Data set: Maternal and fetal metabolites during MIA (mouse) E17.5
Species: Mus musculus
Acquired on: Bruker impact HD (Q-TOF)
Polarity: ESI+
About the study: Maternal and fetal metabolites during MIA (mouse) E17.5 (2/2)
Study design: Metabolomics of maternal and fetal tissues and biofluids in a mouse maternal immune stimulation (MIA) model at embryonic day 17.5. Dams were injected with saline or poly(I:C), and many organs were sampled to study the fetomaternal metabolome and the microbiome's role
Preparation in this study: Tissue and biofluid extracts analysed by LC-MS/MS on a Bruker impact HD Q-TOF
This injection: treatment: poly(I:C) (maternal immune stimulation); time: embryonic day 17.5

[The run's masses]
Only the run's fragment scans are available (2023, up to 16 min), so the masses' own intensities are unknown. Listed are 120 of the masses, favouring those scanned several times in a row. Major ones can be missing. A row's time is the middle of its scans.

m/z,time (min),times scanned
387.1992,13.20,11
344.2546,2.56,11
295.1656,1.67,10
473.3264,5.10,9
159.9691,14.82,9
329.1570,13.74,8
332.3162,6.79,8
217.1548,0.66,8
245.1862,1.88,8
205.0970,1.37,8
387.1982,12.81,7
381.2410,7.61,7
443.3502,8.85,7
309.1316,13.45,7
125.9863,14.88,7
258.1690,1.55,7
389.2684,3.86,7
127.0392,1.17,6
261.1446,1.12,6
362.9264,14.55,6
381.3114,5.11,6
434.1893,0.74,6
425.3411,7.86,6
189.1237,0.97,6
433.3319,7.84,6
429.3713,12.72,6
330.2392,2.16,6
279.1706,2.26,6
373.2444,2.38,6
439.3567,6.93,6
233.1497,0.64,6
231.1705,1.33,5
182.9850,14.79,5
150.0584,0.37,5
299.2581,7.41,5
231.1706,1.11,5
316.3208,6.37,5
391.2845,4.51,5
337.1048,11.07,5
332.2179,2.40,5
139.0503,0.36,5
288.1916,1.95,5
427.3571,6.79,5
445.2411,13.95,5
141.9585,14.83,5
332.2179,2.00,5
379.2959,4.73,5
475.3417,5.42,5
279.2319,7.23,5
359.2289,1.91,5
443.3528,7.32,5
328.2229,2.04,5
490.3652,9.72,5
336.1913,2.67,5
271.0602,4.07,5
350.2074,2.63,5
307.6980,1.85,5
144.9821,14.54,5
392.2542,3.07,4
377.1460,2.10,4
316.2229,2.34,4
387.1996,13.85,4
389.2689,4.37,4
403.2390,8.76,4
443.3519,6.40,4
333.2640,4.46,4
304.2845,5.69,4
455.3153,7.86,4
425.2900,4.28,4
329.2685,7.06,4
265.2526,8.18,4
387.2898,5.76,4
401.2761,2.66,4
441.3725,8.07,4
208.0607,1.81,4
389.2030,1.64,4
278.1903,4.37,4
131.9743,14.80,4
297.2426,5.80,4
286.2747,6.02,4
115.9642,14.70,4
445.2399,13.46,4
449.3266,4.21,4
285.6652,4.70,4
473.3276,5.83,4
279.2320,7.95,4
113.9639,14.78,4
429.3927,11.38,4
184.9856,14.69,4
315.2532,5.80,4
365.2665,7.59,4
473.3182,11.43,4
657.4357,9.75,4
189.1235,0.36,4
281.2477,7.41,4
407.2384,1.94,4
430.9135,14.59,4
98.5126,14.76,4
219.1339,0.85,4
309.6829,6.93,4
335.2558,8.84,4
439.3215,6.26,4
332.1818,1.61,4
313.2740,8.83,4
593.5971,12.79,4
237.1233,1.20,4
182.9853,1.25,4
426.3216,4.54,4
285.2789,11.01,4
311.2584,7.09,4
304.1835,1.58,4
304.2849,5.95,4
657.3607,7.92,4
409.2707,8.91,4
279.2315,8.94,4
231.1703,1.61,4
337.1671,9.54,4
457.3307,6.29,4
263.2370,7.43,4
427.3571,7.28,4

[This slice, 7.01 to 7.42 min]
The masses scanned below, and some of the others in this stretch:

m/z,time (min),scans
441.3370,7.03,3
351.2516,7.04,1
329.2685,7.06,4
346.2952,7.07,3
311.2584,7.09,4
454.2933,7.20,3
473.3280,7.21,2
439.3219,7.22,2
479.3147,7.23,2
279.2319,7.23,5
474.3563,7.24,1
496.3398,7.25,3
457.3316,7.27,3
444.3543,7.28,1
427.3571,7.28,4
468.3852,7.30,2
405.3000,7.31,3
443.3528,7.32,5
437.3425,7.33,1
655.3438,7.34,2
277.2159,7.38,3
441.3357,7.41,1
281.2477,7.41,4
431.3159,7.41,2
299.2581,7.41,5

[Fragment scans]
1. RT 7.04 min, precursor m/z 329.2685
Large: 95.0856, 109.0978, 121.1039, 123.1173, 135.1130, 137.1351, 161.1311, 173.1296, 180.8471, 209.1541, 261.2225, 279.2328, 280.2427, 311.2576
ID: Ion formula C19H37O4+; adduct and structure open. Much of the strong signal is not assigned to this ion.

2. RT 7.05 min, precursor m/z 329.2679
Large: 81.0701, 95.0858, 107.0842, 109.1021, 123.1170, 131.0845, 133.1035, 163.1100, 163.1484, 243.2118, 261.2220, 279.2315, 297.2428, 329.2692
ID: C19H37O4+; most likely C19H36O4 as [M+H]+. No structure assigned.
Peak formulas, by exact mass: 81.0701 = C6H9+; 95.0858 = C7H11+; 109.1021 = C8H13+; 123.1170 = C9H15+; 131.0845 = C10H11+; 163.1484 = C12H19+; 243.2118 = C18H27+; 261.2220 = C18H29O+; 279.2315 = C18H31O2+; 297.2428 = C18H33O3+ (CH4O lost); 329.2692 = precursor

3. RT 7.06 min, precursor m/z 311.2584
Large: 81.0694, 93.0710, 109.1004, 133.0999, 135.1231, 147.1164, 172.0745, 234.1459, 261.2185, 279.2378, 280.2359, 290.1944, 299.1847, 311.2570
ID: Best ion formula, uncertain: C19H35O3+. Much of the strong signal is not assigned to this ion.

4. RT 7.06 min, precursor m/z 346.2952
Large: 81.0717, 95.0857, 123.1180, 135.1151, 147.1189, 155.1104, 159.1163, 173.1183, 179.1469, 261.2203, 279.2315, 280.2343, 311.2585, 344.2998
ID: Elutes with scan 2, and the two masses fit one molecule, C19H36O4, as [M+H]+ there and [M+NH4]+ here. So this ion is probably C19H40NO4+.
Possible structures for C19H36O4 [M+NH4]+ (probability): methyl 8-[5-(1-hydroxyhexyl)oxolan-2-yl]octanoate, CCCCCC(O)C1CCC(CCCCCCCC(=O)OC)O1 0.19; methyl 9-hydroxy-10-oxooctadecanoate, CCCCCCCCC(=O)C(O)CCCCCCCC(=O)OC 0.03; something else 0.78
Peak formulas, by exact mass: 95.0857 = C7H11+; 123.1180 = C9H15+; 159.1163 = C12H15+; 173.1183 = C9H17O3+; 261.2203 = C18H29O+; 279.2315 = C18H31O2+; 311.2585 = C19H35O3+ (H2O + NH3 lost)

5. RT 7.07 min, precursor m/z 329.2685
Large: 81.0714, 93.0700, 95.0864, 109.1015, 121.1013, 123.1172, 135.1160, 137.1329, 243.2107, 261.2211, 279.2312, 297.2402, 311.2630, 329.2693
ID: Ion formula C19H37O4+; adduct and structure open.
Peak formulas, by exact mass: 93.0700 = C7H9+; 95.0864 = C7H11+; 109.1015 = C8H13+; 121.1013 = C9H13+; 123.1172 = C9H15+; 135.1160 = C10H15+; 137.1329 = C10H17+; 243.2107 = C18H27+; 261.2211 = C18H29O+; 279.2312 = C18H31O2+; 329.2693 = precursor

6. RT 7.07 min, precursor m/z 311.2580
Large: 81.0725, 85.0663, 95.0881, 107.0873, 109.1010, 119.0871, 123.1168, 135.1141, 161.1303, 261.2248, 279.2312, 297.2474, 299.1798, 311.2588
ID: Best ion formula, uncertain: C19H35O3+. Much of the strong signal is not assigned to this ion.

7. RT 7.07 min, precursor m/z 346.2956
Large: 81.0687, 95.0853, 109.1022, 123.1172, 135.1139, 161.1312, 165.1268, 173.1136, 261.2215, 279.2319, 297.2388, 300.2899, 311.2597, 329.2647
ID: Elutes with scan 2, and the two masses fit one molecule, C19H36O4, as [M+H]+ there and [M+NH4]+ here. That would make the ion C19H40NO4+.
Peak formulas, by exact mass: 81.0687 = C6H9+; 95.0853 = C7H11+; 109.1022 = C8H13+; 123.1172 = C9H15+; 165.1268 = C11H17O+; 261.2215 = C18H29O+; 279.2319 = C18H31O2+; 300.2899 = C18H38NO2+ (CH2O2 lost); 311.2597 = C19H35O3+ (H2O + NH3 lost)

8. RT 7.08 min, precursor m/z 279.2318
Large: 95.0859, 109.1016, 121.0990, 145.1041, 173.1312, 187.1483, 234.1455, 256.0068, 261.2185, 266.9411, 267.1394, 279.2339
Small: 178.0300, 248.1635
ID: Best ion formula, uncertain: C18H31O2+.

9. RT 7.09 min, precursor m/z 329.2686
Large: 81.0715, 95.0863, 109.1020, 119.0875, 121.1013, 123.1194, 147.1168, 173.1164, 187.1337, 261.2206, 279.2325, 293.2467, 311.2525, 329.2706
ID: Ion formula C19H37O4+; adduct and structure open.
Peak formulas, by exact mass: 95.0863 = C7H11+; 109.1020 = C8H13+; 121.1013 = C9H13+; 147.1168 = C11H15+; 173.1164 = C9H17O3+; 187.1337 = C10H19O3+; 261.2206 = C18H29O+; 279.2325 = C18H31O2+; 293.2467 = C19H33O2+ (2 H2O lost); 329.2706 = precursor

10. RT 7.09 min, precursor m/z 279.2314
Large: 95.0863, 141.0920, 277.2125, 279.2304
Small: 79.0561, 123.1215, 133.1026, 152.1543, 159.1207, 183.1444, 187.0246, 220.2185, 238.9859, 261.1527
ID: Best ion formula, uncertain: C18H31O2+.

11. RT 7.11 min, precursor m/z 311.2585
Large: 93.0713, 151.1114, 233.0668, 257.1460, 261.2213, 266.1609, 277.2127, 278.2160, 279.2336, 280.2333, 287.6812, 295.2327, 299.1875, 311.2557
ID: Best ion formula, uncertain: C19H35O3+. Much of the strong signal is not assigned to this ion.

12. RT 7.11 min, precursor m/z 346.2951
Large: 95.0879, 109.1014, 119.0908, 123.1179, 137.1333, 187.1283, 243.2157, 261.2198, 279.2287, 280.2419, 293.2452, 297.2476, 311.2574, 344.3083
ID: Comes out with scan 2, and the two masses fit one molecule, C19H36O4, as [M+H]+ there and [M+NH4]+ here. The ion is then C19H40NO4+.

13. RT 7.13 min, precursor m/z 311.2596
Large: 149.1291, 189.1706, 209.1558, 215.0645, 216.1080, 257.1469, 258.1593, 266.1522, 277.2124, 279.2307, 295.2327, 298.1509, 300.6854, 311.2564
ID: Ion formula C19H35O3+; adduct and structure open. This scan alone may not settle the call. Much of the strong signal is not assigned to this ion.

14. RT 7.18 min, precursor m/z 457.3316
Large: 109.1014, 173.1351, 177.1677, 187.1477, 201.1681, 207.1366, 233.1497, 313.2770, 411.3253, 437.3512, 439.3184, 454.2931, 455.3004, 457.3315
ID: Ion formula C29H45O4+; adduct and structure open.

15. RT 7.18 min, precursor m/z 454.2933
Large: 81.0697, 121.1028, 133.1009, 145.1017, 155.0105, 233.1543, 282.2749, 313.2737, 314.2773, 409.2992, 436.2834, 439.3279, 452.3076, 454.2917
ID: Lipid: LPE 16:0 (C21H44NO7P, [M+H]+).
Peak formulas, by exact mass: 81.0697 = C6H9+; 133.1009 = C10H13+; 145.1017 = C11H13+; 155.0105 = C3H8O5P+; 233.1543 = C15H21O2+; 313.2737 = C19H37O3+; 436.2834 = C21H43NO6P+ (H2O lost); 454.2917 = precursor

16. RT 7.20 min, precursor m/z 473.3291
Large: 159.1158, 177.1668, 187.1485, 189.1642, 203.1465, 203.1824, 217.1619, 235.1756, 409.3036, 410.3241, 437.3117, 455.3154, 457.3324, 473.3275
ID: Ion formula C29H45O5+; adduct and structure open. This scan alone may not settle the call.

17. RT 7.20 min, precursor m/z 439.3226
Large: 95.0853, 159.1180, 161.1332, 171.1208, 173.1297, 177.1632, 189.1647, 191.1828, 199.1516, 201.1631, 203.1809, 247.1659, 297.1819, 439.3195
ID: Best ion formula, uncertain: C29H43O3+.

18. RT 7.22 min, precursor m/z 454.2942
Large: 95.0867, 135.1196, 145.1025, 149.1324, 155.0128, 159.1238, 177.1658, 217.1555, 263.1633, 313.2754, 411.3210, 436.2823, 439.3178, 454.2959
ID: LPE 16:0, C21H44NO7P, [M+H]+; lysophosphatidylethanolamine by its class-specific fragments. The spectrum gives chain length, not branching or attachment site.
Peak formulas, by exact mass: 95.0867 = C7H11+; 145.1025 = C11H13+; 149.1324 = C11H17+; 313.2754 = C19H37O3+; 436.2823 = C21H43NO6P+ (H2O lost); 454.2959 = precursor

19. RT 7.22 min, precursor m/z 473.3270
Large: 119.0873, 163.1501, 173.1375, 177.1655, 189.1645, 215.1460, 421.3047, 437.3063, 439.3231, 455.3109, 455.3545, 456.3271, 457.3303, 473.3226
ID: Best ion formula, uncertain: C29H45O5+. Much of the strong signal is not assigned to this ion.

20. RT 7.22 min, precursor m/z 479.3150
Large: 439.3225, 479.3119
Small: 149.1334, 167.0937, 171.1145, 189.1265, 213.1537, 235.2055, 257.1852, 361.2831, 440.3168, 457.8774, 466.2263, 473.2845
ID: Ion formula C29H44NaO4+; adduct and structure open. This ion alone may not settle the call.

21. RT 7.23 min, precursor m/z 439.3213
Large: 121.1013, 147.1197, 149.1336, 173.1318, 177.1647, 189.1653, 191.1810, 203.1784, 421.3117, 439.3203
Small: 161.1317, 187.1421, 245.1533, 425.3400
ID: Ion formula C29H43O3+; adduct and structure open.
Peak formulas, by exact mass: 121.1013 = C9H13+; 149.1336 = C11H17+; 161.1317 = C12H17+; 173.1318 = C13H17+; 177.1647 = C13H21+; 189.1653 = C14H21+; 191.1810 = C14H23+; 203.1784 = C15H23+; 245.1533 = C16H21O2+; 421.3117 = C29H41O2+ (H2O lost); 439.3203 = precursor

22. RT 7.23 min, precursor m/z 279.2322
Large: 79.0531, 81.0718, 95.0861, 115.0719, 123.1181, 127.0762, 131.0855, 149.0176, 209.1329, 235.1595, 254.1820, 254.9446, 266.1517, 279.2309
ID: Best ion formula, uncertain: C18H31O2+.

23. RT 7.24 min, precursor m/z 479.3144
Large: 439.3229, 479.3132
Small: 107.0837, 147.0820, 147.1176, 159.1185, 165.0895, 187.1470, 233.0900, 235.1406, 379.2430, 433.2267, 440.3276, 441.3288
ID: Ion formula C29H44NaO4+; adduct and structure open. This ion alone may not settle the call.

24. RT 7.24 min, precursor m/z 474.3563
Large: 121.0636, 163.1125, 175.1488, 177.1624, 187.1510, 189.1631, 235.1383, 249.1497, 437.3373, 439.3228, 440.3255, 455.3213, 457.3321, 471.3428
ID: Best ion formula, uncertain: C29H48NO4+.

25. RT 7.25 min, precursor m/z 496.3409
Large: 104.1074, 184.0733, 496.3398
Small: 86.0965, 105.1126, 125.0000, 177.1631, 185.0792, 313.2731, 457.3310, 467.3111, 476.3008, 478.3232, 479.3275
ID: [M+H]+ of LPC 16:0, C24H50NO7P (rule-based lipid annotation).
Peak formulas, by exact mass: 86.0965 = C5H12N+; 104.1074 = C5H14NO+; 125.0000 = C2H6O4P+; 184.0733 = C5H15NO4P+; 457.3310 = C22H50O7P+ (C2HN lost); 496.3398 = precursor

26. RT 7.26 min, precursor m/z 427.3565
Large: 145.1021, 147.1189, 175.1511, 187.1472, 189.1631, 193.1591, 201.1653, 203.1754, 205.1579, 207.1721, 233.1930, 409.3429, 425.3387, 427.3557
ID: C29H47O2+; most likely C29H46O2 as [M+H]+. No structure assigned. Likely class: Prenol lipids.
Peak formulas, by exact mass: 145.1021 = C11H13+; 187.1472 = C14H19+; 189.1631 = C14H21+; 193.1591 = C13H21O+; 201.1653 = C15H21+; 205.1579 = C14H21O+; 427.3557 = precursor

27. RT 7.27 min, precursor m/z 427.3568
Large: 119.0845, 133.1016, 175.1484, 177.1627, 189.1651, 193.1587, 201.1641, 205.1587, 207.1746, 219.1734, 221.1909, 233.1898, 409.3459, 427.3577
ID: C29H47O2+; most likely C29H46O2 as [M+H]+. No structure assigned. Likely class: Prenol lipids.
Peak formulas, by exact mass: 119.0845 = C9H11+; 133.1016 = C10H13+; 175.1484 = C13H19+; 177.1627 = C13H21+; 189.1651 = C14H21+; 193.1587 = C13H21O+; 201.1641 = C15H21+; 205.1587 = C14H21O+; 207.1746 = C14H23O+; 219.1734 = C15H23O+; 221.1909 = C15H25O+; 233.1898 = C16H25O+; 409.3459 = C29H45O+ (H2O lost); 427.3577 = precursor

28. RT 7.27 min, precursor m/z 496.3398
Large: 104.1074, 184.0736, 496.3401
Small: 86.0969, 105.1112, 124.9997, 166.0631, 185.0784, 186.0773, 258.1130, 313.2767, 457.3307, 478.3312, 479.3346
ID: lysophosphatidylcholine; LPC 16:0; C24H50NO7P; [M+H]+.
Peak formulas, by exact mass: 86.0969 = C5H12N+; 104.1074 = C5H14NO+; 124.9997 = C2H6O4P+; 184.0736 = C5H15NO4P+; 478.3312 = C24H49NO6P+ (H2O lost); 496.3401 = precursor

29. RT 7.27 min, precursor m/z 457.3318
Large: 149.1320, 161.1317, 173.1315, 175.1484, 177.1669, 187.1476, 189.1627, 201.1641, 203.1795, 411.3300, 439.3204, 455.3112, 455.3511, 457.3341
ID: Ion formula C29H45O4+; adduct and structure open.
Peak formulas, by exact mass: 149.1320 = C11H17+; 161.1317 = C12H17+; 173.1315 = C13H17+; 175.1484 = C13H19+; 187.1476 = C14H19+; 189.1627 = C14H21+; 201.1641 = C15H21+; 203.1795 = C15H23+; 439.3204 = C29H43O3+ (H2O lost); 457.3341 = precursor

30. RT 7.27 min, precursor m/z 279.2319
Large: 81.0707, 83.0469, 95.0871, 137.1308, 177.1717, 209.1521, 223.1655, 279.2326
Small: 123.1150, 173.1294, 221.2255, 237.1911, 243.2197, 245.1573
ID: Ion formula C18H31O2+; adduct and structure open.

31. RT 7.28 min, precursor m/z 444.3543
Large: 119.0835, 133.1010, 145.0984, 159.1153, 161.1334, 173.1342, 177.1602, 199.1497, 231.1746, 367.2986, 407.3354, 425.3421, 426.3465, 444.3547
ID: Best ion formula, uncertain: C29H47O3+. What was isolated is the M+1 isotope of that ion.

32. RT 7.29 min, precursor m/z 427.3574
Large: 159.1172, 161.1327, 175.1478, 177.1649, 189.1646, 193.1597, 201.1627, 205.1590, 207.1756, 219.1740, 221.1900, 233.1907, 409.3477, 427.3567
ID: Ion formula C29H47O2+; adduct and structure open. Likely class: Prenol lipids.
Peak formulas, by exact mass: 159.1172 = C12H15+; 161.1327 = C12H17+; 175.1478 = C13H19+; 177.1649 = C13H21+; 189.1646 = C14H21+; 193.1597 = C13H21O+; 201.1627 = C15H21+; 205.1590 = C14H21O+; 207.1756 = C14H23O+; 219.1740 = C15H23O+; 221.1900 = C15H25O+; 233.1907 = C16H25O+; 409.3477 = C29H45O+ (H2O lost); 427.3567 = precursor

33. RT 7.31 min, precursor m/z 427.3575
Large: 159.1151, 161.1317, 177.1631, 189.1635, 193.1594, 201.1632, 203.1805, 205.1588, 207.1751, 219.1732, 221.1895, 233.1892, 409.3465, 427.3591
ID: Ion formula C29H47O2+; adduct and structure open. Likely class: Prenol lipids.
Peak formulas, by exact mass: 161.1317 = C12H17+; 177.1631 = C13H21+; 189.1635 = C14H21+; 193.1594 = C13H21O+; 201.1632 = C15H21+; 203.1805 = C15H23+; 205.1588 = C14H21O+; 207.1751 = C14H23O+; 219.1732 = C15H23O+; 221.1895 = C15H25O+; 233.1892 = C16H25O+; 409.3465 = C29H45O+ (H2O lost); 427.3591 = precursor

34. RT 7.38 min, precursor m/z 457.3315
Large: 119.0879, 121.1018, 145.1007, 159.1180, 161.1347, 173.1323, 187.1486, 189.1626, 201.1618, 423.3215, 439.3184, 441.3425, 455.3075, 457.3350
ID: Ion formula C29H45O4+; adduct and structure open.
Peak formulas, by exact mass: 121.1018 = C9H13+; 145.1007 = C11H13+; 159.1180 = C12H15+; 173.1323 = C13H17+; 187.1486 = C14H19+; 189.1626 = C14H21+; 439.3184 = C29H43O3+ (H2O lost); 457.3350 = precursor

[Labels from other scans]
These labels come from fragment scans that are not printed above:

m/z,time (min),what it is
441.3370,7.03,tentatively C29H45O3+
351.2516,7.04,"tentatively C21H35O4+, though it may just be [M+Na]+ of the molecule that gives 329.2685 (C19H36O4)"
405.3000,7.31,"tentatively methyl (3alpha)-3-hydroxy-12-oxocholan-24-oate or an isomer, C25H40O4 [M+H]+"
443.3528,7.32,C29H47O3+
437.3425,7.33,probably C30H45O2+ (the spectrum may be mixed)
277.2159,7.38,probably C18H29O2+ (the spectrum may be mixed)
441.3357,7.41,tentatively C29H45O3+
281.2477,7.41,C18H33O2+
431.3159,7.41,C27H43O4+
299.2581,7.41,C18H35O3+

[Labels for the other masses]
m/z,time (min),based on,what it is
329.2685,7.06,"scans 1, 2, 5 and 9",probably C19H36O4 [M+H]+
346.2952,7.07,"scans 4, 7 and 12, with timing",probably [M+NH4]+ of the molecule that gives 329.2685 (C19H36O4)
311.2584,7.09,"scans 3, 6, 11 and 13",tentatively C19H35O3+ (the spectrum may be mixed)
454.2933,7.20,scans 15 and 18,"LPE 16:0, C21H44NO7P [M+H]+"
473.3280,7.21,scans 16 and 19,probably C29H45O5+
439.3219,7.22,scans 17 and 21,tentatively C29H43O3+
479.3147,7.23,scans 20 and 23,probably C29H44NaO4+
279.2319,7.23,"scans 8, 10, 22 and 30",tentatively C18H31O2+
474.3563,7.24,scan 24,tentatively C29H48NO4+
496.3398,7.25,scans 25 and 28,"LPC 16:0, C24H50NO7P [M+H]+"
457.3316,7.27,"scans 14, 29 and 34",probably C29H45O4+
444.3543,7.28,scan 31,perhaps an isotope peak of C29H47O3+
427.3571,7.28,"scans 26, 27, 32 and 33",probably C29H46O2 [M+H]+
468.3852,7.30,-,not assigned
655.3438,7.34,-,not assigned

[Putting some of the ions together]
- At 7.06 min, 2 masses probably come from one molecule, C19H36O4: 329.2685 [M+H]+ and 346.2952 [M+NH4]+.